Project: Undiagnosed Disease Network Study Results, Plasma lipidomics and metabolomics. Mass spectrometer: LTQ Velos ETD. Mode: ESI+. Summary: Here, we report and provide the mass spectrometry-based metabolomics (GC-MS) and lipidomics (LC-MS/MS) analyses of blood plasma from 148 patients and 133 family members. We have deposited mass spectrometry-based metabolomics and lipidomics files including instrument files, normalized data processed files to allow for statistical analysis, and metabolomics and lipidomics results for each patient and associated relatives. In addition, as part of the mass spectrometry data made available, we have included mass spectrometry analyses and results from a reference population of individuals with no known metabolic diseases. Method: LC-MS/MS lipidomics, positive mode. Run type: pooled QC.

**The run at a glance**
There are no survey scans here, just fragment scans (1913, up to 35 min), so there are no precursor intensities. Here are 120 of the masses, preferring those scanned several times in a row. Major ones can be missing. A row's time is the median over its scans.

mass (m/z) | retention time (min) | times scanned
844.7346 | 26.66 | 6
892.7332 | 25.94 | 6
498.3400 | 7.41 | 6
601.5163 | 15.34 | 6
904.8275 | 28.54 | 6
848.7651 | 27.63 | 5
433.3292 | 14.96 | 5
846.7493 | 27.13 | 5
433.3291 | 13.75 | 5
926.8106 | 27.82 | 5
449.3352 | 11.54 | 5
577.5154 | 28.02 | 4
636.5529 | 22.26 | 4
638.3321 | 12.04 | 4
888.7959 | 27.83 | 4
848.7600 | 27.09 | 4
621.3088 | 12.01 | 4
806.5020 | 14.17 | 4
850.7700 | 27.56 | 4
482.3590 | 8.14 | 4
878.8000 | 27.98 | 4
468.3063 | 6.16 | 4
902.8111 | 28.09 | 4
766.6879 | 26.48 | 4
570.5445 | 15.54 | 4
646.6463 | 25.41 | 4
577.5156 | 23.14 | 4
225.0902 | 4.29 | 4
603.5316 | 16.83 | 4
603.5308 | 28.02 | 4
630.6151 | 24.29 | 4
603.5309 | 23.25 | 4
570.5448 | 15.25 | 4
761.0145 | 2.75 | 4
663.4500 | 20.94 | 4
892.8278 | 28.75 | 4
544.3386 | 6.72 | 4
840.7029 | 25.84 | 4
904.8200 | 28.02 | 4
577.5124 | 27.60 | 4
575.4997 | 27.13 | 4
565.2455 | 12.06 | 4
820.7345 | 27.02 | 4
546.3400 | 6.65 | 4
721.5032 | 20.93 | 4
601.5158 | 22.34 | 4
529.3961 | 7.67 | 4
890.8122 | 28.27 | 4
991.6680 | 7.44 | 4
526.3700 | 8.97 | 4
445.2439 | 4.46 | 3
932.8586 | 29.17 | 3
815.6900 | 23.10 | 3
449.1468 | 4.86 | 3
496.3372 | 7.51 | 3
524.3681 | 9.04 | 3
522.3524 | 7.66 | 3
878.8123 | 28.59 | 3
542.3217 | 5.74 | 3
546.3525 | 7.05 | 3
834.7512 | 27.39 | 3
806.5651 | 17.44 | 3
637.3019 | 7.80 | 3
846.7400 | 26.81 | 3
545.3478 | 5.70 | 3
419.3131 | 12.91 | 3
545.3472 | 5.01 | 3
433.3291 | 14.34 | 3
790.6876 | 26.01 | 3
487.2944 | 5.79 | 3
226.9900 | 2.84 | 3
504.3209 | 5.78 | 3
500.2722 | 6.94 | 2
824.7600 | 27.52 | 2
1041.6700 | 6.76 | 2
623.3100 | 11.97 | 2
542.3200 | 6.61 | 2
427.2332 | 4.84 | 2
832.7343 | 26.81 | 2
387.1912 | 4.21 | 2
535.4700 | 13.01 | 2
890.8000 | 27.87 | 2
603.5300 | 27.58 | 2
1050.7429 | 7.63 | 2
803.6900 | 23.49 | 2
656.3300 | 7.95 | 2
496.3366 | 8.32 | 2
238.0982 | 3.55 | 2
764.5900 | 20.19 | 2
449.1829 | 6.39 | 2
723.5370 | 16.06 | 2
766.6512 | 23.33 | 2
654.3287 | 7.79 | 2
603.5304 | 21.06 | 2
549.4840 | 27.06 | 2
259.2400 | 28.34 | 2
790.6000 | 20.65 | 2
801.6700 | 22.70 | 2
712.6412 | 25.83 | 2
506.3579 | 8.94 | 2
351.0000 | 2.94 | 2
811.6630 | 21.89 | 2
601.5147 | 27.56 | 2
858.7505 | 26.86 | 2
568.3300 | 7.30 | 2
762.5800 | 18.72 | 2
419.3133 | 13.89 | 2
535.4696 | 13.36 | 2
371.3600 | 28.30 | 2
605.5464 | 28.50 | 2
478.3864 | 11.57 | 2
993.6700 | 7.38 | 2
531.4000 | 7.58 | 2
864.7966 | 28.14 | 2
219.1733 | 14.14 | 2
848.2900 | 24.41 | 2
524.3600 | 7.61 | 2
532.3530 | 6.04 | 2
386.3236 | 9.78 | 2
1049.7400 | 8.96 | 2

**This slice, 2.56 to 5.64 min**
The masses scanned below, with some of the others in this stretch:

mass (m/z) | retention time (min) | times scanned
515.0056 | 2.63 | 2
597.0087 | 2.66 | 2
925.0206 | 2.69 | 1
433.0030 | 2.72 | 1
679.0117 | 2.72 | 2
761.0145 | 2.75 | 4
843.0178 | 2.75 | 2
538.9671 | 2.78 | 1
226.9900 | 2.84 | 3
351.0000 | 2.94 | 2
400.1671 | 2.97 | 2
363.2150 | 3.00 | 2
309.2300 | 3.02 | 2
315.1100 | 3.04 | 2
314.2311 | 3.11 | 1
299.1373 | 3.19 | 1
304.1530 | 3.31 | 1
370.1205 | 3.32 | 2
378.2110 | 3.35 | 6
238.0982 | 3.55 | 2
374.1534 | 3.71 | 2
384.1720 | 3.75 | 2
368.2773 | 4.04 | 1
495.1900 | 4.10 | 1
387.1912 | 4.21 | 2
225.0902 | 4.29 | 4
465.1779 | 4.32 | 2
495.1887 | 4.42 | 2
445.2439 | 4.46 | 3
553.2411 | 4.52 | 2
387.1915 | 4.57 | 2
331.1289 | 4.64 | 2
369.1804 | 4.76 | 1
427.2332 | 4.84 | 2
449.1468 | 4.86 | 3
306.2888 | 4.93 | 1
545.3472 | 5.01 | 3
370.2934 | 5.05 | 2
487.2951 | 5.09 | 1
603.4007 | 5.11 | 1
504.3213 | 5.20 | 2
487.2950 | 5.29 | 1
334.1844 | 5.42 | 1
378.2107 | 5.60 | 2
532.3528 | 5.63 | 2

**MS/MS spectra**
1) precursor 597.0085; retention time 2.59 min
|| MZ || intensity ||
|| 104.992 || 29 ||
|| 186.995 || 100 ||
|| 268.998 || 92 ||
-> Likely salt cluster ion: C14H21O14Na8+.

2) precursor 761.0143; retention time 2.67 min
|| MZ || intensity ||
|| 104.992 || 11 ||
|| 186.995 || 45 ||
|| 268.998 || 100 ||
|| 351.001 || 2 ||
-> Likely salt cluster ion: C18H27O18Na10+.

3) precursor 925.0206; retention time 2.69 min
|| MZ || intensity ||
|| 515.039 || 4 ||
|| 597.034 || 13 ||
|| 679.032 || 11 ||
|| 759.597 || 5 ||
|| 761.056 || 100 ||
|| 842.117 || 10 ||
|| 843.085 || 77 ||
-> Likely salt cluster ion: C22H33O22Na12+. A better scan would help confirm this.

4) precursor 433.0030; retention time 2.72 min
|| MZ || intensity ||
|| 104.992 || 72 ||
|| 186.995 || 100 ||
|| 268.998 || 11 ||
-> Likely salt cluster ion: C10H15O10Na6+.

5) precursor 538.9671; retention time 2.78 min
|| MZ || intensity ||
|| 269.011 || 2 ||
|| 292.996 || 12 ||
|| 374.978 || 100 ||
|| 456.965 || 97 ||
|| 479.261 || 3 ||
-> Reads as inorganic or metal-containing ion. A better scan would help confirm this.

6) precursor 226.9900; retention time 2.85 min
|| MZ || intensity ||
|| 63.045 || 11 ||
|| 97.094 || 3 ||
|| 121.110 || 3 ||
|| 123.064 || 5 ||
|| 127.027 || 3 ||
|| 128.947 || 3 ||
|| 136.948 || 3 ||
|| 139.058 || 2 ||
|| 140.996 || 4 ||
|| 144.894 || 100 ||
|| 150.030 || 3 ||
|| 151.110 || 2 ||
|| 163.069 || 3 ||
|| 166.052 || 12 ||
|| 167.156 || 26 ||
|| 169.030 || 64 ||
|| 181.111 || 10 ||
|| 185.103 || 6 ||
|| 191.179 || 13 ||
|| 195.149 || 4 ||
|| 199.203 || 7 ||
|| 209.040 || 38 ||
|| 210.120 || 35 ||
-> Reads as inorganic or metal-containing ion. A better scan would help confirm this.

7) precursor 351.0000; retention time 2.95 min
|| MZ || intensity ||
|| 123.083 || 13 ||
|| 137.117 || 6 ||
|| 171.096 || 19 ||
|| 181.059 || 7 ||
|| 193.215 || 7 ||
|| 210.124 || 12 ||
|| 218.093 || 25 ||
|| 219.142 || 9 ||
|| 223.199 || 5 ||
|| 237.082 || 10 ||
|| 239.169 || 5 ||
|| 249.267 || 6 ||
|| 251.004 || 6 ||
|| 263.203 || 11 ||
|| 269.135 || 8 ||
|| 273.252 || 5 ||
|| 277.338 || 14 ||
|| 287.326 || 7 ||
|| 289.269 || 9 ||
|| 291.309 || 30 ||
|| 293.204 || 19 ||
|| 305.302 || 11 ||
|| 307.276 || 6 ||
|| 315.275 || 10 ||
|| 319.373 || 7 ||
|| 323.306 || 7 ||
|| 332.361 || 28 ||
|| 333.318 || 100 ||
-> Likely salt cluster ion: C8H12O8Na5+. A better scan would help confirm this.

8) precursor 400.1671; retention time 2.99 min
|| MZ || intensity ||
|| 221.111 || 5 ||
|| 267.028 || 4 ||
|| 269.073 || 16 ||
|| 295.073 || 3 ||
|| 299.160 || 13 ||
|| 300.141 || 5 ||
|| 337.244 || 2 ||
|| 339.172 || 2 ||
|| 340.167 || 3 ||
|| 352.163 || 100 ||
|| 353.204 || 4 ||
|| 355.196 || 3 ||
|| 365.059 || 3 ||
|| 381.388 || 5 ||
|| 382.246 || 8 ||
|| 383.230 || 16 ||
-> Best ion formula, uncertain: C21H26N3O3S+.

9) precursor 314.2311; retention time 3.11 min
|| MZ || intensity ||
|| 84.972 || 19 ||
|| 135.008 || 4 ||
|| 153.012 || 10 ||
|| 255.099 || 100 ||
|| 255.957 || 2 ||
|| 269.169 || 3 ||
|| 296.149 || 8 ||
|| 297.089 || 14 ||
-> Ion formula C17H32NO4+; adduct and structure open. A better scan would help confirm this. Some main peaks are unassigned, so the spectrum may be mixed.

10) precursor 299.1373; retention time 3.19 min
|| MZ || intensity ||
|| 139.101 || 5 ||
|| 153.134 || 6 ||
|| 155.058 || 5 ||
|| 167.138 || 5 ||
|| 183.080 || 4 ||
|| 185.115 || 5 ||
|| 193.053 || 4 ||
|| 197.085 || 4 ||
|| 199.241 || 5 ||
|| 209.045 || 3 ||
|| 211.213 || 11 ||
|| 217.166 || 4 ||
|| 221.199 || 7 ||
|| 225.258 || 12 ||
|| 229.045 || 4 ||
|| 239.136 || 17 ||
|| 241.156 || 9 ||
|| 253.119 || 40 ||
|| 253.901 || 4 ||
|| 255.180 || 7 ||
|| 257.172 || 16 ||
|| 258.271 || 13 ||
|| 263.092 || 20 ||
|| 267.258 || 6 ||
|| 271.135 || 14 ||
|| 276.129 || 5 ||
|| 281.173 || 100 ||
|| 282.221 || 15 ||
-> Best ion formula, uncertain: C17H19N2O3+. A better scan would help confirm this. Some main peaks are unassigned, so the spectrum may be mixed.

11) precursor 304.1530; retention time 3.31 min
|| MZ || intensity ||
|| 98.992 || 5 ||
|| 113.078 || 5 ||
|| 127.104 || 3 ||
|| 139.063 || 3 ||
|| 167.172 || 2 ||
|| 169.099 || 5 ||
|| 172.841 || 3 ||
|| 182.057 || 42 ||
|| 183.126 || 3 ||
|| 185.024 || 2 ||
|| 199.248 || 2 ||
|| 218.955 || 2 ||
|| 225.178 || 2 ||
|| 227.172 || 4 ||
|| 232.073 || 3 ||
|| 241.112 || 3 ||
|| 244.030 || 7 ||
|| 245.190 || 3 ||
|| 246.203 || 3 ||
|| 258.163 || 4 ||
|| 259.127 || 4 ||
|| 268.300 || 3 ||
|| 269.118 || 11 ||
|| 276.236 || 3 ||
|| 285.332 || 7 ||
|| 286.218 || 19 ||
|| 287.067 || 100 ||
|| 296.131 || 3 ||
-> Best ion formula, uncertain: C17H22NO4+. Some main peaks are unassigned, so the spectrum may be mixed.

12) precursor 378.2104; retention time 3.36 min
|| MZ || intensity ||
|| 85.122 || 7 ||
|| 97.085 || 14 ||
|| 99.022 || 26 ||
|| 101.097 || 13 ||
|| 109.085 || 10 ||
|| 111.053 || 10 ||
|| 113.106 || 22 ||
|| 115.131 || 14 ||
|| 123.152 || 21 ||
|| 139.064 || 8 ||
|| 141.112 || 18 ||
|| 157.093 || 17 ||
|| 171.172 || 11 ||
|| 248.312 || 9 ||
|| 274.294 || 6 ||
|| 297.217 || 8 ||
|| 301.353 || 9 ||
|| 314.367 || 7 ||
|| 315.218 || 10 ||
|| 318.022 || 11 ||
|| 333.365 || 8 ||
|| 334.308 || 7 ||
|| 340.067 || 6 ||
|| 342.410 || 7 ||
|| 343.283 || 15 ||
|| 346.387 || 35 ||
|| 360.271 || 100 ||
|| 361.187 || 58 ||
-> Best ion formula, uncertain: C17H32NO8+. A better scan would help confirm this. Some main peaks are unassigned, so the spectrum may be mixed.

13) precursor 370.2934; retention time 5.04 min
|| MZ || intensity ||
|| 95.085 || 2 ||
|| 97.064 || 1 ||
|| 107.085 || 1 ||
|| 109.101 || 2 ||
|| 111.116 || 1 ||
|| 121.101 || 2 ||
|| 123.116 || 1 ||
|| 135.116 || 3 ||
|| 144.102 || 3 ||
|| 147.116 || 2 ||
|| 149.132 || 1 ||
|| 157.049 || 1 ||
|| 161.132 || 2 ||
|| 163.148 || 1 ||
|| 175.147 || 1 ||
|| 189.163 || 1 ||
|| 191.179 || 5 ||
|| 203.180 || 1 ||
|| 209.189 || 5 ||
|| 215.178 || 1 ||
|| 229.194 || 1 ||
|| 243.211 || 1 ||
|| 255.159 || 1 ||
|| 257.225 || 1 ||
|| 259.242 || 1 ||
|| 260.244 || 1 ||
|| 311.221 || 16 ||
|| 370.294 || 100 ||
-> Ion formula C21H40NO4+; adduct and structure open. Likely class: Fatty Acyls.
Annotated peaks:
  95.085 C7H11+
  109.101 C8H13+
  111.116 C8H15+
  121.101 C9H13+
  123.116 C9H15+
  135.116 C10H15+
  144.102 C7H14NO2+
  147.116 C11H15+
  149.132 C11H17+
  157.049 C7H9O4+
  161.132 C12H17+
  175.147 C13H19+
  189.163 C14H21+
  191.179 C14H23+
  209.189 C14H25O+
  255.159 C14H23O4+
  259.242 C19H31+
  311.221 C18H31O4+ loss of C3H9N
  370.294 C21H40NO4+ precursor

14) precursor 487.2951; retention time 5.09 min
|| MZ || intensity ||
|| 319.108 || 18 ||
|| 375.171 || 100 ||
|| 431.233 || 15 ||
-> Tentatively CC(C)(C)c1cc2c(c(C(C)(C)C)c1)OP(=O)(O)Oc1c(cc(C(C)(C)C)cc1C(C)(C)C)C2 (C29H43O4P, [M+H]+). Likely class: Organic phosphoric acids and derivatives.
Ranked candidates for C29H43O4P [M+H]+:
  CC(C)(C)c1cc2c(c(C(C)(C)C)c1)OP(=O)(O)Oc1c(cc(C(C)(C)C)cc1C(C)(C)C)C2 (0.54)
  CC(C)(C)c1ccc2c(C(C)(C)C)c1Cc1c(C(C)(C)C)ccc(c1C(C)(C)C)OP(=O)(O)O2 (0.04)
  COP1(=O)Oc2c(cc(C(C)(C)C)cc2C(C)(C)C)-c2cc(C(C)(C)C)cc(C(C)(C)C)c2O1 (0.04)
  CC(C)(C)c1cc2c(c(C(C)(C)C)c1)Cc1c(cc(C(C)(C)C)cc1C(C)(C)C)OP(=O)(O)O2 (0.04)
  something else (0.34)
Annotated peaks:
  319.108 C17H20O4P+
  375.171 C21H28O4P+
  431.233 C25H36O4P+ loss of C4H8

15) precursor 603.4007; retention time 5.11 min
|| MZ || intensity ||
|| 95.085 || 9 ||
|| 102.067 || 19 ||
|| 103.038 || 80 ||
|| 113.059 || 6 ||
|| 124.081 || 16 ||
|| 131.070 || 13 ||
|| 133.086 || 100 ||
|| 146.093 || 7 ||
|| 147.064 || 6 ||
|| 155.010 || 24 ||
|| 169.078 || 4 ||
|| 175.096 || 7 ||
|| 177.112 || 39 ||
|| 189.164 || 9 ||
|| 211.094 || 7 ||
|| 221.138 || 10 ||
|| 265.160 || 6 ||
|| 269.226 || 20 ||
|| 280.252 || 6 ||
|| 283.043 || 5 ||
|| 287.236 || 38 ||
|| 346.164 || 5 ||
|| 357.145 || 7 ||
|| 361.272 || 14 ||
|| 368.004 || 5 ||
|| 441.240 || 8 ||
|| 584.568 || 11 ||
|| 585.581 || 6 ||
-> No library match. Formula: undetermined. By mass alone: 133.086 C6H13O3+, 131.070 C6H11O3+, 113.059 C6H9O2+, 103.038 C4H7O3+, 95.085 C7H11+.

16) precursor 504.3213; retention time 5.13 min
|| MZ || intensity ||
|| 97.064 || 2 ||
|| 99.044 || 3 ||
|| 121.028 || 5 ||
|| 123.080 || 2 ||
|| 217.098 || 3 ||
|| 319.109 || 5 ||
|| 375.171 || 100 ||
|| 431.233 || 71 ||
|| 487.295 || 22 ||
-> Best ion formula, uncertain: C29H47NO4P+.
Ranked candidates for C29H43O4P [M+NH4]+:
  CC(C)(C)c1cc2c(c(C(C)(C)C)c1)OP(=O)(O)Oc1c(cc(C(C)(C)C)cc1C(C)(C)C)C2 (0.47)
  something else (0.53)
Annotated peaks:
  319.109 C17H20O4P+
  375.171 C21H28O4P+
  431.233 C25H36O4P+ loss of C4H11N
  487.295 C29H44O4P+ loss of NH3

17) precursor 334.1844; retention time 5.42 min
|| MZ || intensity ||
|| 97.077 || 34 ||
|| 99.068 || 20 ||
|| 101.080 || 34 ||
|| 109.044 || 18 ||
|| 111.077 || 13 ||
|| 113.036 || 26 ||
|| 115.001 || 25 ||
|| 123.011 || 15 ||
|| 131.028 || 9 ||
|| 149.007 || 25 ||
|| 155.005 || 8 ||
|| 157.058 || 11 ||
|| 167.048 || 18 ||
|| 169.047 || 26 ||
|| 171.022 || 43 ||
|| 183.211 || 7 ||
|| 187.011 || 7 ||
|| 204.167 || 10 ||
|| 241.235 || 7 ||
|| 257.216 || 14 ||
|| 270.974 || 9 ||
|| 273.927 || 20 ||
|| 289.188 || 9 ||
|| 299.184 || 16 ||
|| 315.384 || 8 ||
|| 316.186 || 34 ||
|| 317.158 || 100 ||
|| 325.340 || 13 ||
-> Ion formula C15H28NO7+; adduct and structure open. A better scan would help confirm this.

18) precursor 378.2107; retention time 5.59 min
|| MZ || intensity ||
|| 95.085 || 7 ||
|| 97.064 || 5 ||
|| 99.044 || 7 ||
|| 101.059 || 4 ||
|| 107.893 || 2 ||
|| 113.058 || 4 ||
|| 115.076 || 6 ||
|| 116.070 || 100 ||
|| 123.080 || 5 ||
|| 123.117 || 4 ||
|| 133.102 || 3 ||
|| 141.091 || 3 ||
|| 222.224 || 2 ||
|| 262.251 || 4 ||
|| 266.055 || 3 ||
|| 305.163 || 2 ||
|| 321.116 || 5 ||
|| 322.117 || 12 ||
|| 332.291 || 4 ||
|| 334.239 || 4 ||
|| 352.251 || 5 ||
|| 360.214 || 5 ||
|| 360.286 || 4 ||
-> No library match. Tentative formulas, best first: C17H32NO8+, score 0.45. By mass alone: 123.080 C8H11O+, 116.070 C5H10NO2+, 99.044 C5H7O2+, 97.064 C6H9O+, 95.085 C7H11+.

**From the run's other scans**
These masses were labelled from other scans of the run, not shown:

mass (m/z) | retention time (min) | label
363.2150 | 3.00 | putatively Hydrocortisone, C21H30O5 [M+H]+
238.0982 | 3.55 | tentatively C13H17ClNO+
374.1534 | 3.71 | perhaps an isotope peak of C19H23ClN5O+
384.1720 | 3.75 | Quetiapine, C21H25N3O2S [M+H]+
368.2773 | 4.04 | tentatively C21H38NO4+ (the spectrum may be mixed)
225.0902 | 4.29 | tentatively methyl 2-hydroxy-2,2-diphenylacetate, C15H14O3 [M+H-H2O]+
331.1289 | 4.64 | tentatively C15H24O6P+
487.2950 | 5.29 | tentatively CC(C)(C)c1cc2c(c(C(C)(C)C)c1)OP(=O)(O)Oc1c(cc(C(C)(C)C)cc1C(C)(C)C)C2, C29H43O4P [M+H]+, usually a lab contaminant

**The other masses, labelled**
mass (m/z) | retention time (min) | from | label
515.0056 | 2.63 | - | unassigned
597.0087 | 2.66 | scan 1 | probably a salt cluster ion
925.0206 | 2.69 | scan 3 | probably a salt cluster ion
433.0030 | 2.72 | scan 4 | probably a salt cluster ion
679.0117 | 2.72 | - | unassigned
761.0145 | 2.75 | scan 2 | probably a salt cluster ion
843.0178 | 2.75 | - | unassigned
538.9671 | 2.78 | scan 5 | probably an inorganic or metal-containing ion
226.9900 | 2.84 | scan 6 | probably an inorganic or metal-containing ion
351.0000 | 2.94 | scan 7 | probably a salt cluster ion
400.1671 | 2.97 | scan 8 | tentatively C21H26N3O3S+
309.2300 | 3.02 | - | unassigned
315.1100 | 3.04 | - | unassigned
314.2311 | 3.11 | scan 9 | probably C17H32NO4+ (the spectrum may be mixed)
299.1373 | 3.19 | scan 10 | tentatively C17H19N2O3+ (the spectrum may be mixed)
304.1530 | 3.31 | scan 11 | tentatively C17H22NO4+ (the spectrum may be mixed)
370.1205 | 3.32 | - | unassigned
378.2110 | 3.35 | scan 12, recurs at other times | tentatively C17H32NO8+ (the spectrum may be mixed) (perhaps background, or a peak's tail)
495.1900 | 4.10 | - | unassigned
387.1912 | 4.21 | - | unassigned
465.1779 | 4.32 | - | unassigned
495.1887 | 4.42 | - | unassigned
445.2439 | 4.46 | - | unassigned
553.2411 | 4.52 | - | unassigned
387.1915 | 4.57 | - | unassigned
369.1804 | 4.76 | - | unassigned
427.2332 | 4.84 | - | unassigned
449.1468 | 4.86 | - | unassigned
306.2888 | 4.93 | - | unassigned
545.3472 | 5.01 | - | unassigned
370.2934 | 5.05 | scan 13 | C21H40NO4+
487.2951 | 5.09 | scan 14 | tentatively CC(C)(C)c1cc2c(c(C(C)(C)C)c1)OP(=O)(O)Oc1c(cc(C(C)(C)C)cc1C(C)(C)C)C2, C29H43O4P [M+H]+, usually a lab contaminant
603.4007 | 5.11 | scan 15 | unassigned
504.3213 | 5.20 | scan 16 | tentatively C29H47NO4P+
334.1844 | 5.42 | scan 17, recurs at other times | probably C15H28NO7+ (perhaps background, or a peak's tail)
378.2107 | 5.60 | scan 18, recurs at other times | unassigned (perhaps background, or a peak's tail)
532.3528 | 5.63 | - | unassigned